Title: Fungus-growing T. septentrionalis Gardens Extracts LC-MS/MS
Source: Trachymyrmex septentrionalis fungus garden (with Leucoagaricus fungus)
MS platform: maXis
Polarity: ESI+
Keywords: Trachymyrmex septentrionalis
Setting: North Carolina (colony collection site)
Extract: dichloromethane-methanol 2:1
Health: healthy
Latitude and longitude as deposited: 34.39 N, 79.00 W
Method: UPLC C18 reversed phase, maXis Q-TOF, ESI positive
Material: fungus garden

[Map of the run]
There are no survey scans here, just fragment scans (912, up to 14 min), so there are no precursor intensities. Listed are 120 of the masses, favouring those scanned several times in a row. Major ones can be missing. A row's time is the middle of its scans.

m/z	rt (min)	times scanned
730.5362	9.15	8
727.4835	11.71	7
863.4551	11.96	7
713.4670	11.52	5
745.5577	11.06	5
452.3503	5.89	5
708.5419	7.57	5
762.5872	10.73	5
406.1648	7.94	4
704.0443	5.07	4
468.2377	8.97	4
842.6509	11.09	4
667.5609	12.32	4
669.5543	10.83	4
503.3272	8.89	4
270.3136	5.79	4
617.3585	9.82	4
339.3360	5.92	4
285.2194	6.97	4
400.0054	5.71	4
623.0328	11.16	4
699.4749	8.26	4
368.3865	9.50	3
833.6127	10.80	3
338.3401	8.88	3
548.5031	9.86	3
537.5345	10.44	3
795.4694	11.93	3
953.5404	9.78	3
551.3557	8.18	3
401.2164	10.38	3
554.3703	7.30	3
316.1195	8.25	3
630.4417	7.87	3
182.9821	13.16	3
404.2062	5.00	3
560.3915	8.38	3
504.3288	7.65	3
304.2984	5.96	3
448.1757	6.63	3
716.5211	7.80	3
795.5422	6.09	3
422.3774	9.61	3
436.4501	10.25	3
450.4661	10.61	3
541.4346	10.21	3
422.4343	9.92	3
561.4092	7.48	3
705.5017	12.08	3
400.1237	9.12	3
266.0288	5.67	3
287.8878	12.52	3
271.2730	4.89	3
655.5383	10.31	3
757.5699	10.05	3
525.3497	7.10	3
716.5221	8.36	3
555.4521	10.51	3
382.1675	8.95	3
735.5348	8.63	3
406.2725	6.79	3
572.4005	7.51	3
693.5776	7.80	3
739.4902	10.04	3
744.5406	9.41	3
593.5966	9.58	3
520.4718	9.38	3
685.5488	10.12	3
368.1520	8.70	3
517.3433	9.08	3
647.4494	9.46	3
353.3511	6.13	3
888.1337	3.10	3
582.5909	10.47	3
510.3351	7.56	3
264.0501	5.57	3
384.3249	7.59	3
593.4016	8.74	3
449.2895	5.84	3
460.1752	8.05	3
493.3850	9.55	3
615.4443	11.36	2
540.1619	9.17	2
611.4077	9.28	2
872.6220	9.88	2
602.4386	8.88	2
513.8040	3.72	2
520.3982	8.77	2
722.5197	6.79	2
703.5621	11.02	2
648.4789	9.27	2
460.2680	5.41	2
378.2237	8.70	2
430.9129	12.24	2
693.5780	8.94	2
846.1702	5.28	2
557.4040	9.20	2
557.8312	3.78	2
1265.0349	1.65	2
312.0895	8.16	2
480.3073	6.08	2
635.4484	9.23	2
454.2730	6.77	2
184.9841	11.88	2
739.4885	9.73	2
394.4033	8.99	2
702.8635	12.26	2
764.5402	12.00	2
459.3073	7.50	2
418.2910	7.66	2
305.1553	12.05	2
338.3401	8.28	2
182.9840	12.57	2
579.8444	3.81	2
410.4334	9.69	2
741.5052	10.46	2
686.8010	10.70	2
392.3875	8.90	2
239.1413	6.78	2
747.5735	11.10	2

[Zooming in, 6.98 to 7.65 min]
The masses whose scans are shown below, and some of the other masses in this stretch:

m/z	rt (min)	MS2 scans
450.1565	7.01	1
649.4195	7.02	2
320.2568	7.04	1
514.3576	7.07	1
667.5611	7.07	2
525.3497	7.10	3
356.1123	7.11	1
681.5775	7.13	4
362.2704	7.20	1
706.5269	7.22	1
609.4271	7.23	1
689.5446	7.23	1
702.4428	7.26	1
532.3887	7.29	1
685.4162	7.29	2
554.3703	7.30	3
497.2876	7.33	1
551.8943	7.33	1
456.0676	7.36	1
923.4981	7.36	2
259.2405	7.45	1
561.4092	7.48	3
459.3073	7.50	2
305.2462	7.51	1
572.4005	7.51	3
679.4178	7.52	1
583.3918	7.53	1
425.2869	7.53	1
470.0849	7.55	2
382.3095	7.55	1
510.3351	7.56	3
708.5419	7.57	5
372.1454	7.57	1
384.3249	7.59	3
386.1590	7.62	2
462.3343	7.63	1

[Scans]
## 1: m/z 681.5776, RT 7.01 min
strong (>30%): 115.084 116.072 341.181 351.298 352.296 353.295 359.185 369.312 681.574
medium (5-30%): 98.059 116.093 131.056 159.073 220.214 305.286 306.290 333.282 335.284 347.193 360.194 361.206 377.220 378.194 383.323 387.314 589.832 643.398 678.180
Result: Likely formula C40H76N2O6 ([M+H]+, ion C40H77N2O6+).

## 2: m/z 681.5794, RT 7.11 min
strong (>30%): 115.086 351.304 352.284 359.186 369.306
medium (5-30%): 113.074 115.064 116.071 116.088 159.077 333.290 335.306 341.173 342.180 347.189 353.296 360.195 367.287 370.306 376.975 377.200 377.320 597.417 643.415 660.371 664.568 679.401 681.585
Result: Tentative composition C40H77N2O6+. (p = 0.64).
Structure candidates for C40H76N2O6 [M+H]+, most likely first:
- CCCCCCCCCCCCCC(CC(=O)NC(CCCN)C(=O)O)OC(=O)C(O)CCCCCCCCC1CC1CCCCCC 37%
- CCCCCCCCCCCCCC(CC(=O)NC(CCCN)C(=O)O)OC(=O)CC(O)CCCCCCCC1CC1CCCCCC 12%
- not listed 51%
Fragment ions:
- 115.086: C5H11N2O+
- 116.071: C5H10NO2+
- 159.077: C6H11N2O3+
- 333.290: C21H37N2O+
- 335.306: C21H39N2O+
- 351.304: C26H39+
- 352.284: C21H38NO3+
- 353.296: C24H37N2+
- 681.585: precursor

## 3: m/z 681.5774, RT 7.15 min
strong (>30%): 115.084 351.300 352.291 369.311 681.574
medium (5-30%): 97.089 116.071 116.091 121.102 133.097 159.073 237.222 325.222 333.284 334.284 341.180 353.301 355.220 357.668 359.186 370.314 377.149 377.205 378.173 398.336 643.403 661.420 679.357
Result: Likely formula C40H76N2O6 ([M+H]+, ion C40H77N2O6+).

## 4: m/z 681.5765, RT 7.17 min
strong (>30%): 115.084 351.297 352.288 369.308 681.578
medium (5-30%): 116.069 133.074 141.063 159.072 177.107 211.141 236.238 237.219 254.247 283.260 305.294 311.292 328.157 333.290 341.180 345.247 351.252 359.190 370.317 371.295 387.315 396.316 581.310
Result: Likely formula C40H76N2O6 ([M+H]+, ion C40H77N2O6+).

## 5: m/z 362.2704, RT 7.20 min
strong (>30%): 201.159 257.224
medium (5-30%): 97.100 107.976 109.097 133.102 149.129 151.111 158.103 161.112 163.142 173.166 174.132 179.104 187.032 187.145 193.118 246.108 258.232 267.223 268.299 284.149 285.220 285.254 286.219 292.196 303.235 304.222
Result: Tentative composition C22H36NO3+. Some main peaks are unassigned, so the spectrum may be mixed.

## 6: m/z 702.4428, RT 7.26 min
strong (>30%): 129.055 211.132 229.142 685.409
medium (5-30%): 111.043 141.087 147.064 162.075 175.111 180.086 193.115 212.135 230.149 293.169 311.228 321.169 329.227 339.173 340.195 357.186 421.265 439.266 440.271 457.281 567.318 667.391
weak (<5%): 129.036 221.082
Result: Likely formula C36H60O12 ([M+NH4]+, ion C36H64NO12+). (p = 0.73).
Fragment ions:
- 111.043: C6H7O2+
- 129.055: C6H9O3+
- 147.064: C6H11O4+
- 162.075: C6H12NO4+
- 175.111: C12H15O+
- 180.086: C6H14NO5+
- 211.132: C12H19O3+
- 221.082: C12H13O4+
- 229.142: C12H21O4+
- 321.169: C18H25O5+
- 329.227: C25H29+
- 339.173: C25H23O+
- 340.195: C14H30NO8+
- 357.186: C25H25O2+
- 457.281: C24H41O8+

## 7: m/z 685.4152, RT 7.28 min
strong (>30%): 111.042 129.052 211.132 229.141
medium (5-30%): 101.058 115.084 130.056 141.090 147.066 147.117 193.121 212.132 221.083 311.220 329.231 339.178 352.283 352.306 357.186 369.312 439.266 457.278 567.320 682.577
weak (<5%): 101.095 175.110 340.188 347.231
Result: Appears at about the same time as scan 6, and together they fit one molecule, C36H60O12, as [M+NH4]+ there and [M+H]+ here. So this ion is probably C36H61O12+.

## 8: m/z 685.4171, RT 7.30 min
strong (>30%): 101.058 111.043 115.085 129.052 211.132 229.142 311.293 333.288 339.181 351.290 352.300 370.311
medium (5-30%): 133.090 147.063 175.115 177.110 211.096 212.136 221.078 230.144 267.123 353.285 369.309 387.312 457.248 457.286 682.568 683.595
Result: Appears at about the same time as scan 6, and the two masses fit one molecule, C36H60O12, as [M+NH4]+ there and [M+H]+ here. That would make the ion C36H61O12+.

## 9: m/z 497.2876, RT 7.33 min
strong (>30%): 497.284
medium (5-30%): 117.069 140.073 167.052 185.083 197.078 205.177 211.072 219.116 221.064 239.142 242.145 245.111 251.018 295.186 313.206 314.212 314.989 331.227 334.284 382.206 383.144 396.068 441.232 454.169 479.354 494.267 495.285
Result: Tentative composition C28H42NaO6+. Another ion of the same compound would help confirm this.

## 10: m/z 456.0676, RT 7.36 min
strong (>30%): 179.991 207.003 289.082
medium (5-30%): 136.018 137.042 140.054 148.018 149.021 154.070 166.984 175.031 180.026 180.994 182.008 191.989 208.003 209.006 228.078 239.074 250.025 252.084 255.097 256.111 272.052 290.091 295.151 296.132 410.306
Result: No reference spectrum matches. Candidate ion formulas, none certain: C21H18N3O5S2+ 0.12.

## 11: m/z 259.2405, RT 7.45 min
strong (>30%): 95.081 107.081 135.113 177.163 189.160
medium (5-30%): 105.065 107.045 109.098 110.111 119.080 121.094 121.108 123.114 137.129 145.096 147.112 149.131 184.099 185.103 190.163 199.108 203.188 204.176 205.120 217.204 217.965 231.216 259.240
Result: Tentative composition C19H31+. This scan alone may not settle the call. Some main peaks are unassigned, so the spectrum may be mixed.

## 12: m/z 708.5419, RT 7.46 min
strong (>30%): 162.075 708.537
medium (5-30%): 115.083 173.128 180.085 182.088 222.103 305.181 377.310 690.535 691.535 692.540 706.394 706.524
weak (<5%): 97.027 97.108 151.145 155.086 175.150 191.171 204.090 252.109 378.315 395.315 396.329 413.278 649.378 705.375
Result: Likely Bacteriohopanetetrol carbapseudopentose ether, CC(CCC(O)C(O)C(O)COC1C(N)C(O)C(O)C1(O)CO)C1CCC2(C)C1CCC1(C)C2CCC2C3(C)CCCC(C)(C)C3CCC21C or a close isomer (C41H73NO8, [M+H]+). (p = 0.80).
Structure candidates for C41H73NO8 [M+H]+, most likely first:
- Bacteriohopanetetrol carbapseudopentose ether, CC(CCC(O)C(O)C(O)COC1C(N)C(O)C(O)C1(O)CO)C1CCC2(C)C1CCC1(C)C2CCC2C3(C)CCCC(C)(C)C3CCC21C 45%
- Bacteriohopanetetrol glucosamine, CC(CCC(O)C(O)C(O)COC1OC(CO)C(O)C(O)C1N)C1CCC2(C)C1CCC1(C)C2CCC2C3(C)CCCC(C)(C)C3CCC21C 6%
- CC(CCC(O)C(O)C(O)COC1OC(CN)C(O)C(O)C1O)C1CCC2(C)C1CCC1(C)C2CCC2C3(C)CCCC(C)(C)C3CCC21C 4%
- not listed 45%
Fragment ions:
- 155.086: C12H11+
- 162.075: C6H12NO4+
- 222.103: C16H14O+•
- 252.109: C9H18NO7+
- 377.310: C27H39N+•
- 378.315: C27H40N+
- 395.315: C24H43O4+
- 413.278: C22H39NO6+•
- 690.535: C41H72NO7+ (loss of H2O)
- 691.535: C41H73NO7+•
- 708.537: precursor

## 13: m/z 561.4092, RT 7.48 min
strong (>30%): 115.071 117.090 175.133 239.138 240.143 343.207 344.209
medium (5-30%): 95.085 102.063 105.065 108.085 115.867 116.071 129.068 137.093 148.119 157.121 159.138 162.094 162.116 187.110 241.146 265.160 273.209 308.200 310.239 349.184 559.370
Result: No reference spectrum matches. No formula scored well. Fragments with one fitting formula: 116.071 C5H10NO2+, 105.065 C3H9N2O2+.

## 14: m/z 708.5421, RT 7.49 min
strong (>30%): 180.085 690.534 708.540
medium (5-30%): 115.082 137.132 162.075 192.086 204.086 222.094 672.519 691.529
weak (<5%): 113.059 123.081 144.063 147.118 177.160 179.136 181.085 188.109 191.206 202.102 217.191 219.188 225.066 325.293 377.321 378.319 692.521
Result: Composition C41H74NO8+; not identified further. (p = 0.99). Likely class: Prenol lipids.
Fragment ions:
- 113.059: C6H9O2+
- 123.081: C8H11O+
- 137.132: C10H17+
- 147.118: C11H15+
- 162.075: C6H12NO4+
- 181.085: C10H13O3+
- 192.086: C7H14NO5+
- 204.086: C8H14NO5+
- 377.321: C28H41+
- 378.319: C20H44NO5+
- 672.519: C41H70NO6+ (loss of 2 H2O)
- 690.534: C41H72NO7+ (loss of H2O)
- 708.540: precursor

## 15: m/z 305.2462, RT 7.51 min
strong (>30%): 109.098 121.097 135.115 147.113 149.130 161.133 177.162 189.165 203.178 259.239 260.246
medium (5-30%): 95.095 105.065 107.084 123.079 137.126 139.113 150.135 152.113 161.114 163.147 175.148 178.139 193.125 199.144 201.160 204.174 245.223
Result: Composition C20H33O2+; not identified further. This scan alone may not settle the call. Some main peaks are unassigned, so the spectrum may be mixed.

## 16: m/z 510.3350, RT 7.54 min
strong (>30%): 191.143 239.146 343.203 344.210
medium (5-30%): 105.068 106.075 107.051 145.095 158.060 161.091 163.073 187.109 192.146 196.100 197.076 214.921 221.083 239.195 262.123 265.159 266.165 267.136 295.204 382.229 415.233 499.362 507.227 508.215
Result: Tentative composition C35H44NO2+. This scan alone may not settle the call. (p = 0.74).
Fragment ions:
- 107.051: C7H7O+
- 158.060: C10H8NO+
- 191.143: C13H19O+
- 262.123: C18H16NO+
- 265.159: C19H21O+
- 266.165: C19H22O+•
- 267.136: C18H19O2+
- 295.204: C21H27O+
- 343.203: C25H27O+

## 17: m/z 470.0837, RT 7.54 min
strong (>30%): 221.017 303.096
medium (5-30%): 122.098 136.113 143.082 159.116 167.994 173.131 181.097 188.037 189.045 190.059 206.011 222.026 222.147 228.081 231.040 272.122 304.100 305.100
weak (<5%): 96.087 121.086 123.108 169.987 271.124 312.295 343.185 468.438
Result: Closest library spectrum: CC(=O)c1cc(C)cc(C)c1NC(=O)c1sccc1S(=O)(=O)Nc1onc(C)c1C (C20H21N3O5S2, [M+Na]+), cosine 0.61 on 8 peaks; too weak to name it. No formula scored well. Fragments with one fitting formula: 136.113 C9H14N+.

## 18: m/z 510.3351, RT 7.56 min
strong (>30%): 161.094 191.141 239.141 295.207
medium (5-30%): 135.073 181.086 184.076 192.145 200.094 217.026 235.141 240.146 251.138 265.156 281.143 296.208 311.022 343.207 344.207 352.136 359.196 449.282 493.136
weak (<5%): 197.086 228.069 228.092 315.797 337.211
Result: Likely formula C35H40O2 ([M+NH4]+, ion C35H44NO2+). This scan alone may not settle the call. (p = 0.70).
Fragment ions:
- 184.076: C12H10NO+
- 239.141: C17H19O+
- 295.207: C21H27O+
- 343.207: C25H27O+
- 449.282: C33H37O+ (loss of C2H7NO)

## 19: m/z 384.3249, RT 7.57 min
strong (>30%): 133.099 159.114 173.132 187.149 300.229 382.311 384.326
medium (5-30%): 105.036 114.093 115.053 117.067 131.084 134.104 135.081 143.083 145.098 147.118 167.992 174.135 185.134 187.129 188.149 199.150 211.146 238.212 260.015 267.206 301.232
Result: Tentative composition C26H42NO+.

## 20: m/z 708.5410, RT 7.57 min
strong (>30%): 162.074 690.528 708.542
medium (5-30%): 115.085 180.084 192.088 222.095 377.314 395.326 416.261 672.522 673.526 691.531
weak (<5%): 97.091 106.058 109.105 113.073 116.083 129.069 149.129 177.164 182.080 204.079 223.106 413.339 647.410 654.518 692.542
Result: Composition C41H74NO8+; not identified further.

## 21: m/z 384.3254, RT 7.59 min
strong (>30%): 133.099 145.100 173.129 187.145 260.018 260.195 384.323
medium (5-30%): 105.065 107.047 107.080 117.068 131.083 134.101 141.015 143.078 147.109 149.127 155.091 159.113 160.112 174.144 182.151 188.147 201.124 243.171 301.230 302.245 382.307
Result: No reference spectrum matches. No formula scored well. Fragments with one fitting formula: 160.112 C11H14N+, 149.127 C6H17N2O2+, 105.065 C3H9N2O2+.

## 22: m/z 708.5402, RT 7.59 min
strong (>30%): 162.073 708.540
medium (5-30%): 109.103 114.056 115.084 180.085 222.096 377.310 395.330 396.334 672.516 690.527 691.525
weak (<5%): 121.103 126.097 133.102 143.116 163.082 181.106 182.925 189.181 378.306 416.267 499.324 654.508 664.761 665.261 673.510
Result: Composition C41H74NO8+; not identified further.

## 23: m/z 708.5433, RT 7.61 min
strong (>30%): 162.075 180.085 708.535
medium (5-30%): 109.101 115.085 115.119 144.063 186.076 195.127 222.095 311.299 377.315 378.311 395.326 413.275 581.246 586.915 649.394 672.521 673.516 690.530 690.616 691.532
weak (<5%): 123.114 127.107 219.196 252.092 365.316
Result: Likely Bacteriohopanetetrol carbapseudopentose ether, CC(CCC(O)C(O)C(O)COC1C(N)C(O)C(O)C1(O)CO)C1CCC2(C)C1CCC1(C)C2CCC2C3(C)CCCC(C)(C)C3CCC21C or a close isomer (C41H73NO8, [M+H]+).

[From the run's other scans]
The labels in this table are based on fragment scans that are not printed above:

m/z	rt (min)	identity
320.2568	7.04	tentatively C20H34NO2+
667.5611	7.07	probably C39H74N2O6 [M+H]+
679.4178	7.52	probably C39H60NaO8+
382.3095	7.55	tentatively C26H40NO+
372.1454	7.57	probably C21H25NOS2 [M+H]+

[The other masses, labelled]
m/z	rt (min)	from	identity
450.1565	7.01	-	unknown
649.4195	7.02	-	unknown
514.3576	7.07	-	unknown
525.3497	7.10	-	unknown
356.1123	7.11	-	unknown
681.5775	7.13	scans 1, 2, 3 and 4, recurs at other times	probably C40H76N2O6 [M+H]+ (perhaps background, or a peak's tail)
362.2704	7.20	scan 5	tentatively C22H36NO3+ (the spectrum may be mixed)
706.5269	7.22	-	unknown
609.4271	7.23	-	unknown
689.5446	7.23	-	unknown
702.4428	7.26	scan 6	probably C36H60O12 [M+NH4]+
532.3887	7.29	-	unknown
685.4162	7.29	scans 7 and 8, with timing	probably [M+H]+ of the molecule that gives 702.4428 (C36H60O12)
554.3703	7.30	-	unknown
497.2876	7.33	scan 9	tentatively C28H42NaO6+
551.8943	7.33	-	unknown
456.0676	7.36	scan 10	unknown
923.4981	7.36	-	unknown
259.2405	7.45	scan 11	tentatively C19H31+ (the spectrum may be mixed)
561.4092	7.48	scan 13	unknown
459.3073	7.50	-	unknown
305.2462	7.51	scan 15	probably C20H33O2+ (the spectrum may be mixed)
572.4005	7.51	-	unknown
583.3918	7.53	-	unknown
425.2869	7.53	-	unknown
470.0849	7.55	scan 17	unknown
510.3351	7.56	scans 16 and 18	probably C35H40O2 [M+NH4]+
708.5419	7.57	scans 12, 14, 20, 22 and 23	likely Bacteriohopanetetrol carbapseudopentose ether or an isomer, C41H73NO8 [M+H]+
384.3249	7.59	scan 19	tentatively C26H42NO+
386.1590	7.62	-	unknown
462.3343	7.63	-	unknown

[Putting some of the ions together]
- At 7.26 min, 2 masses probably come from one molecule, C36H60O12: 702.4428 [M+NH4]+ and 685.4162 [M+H]+.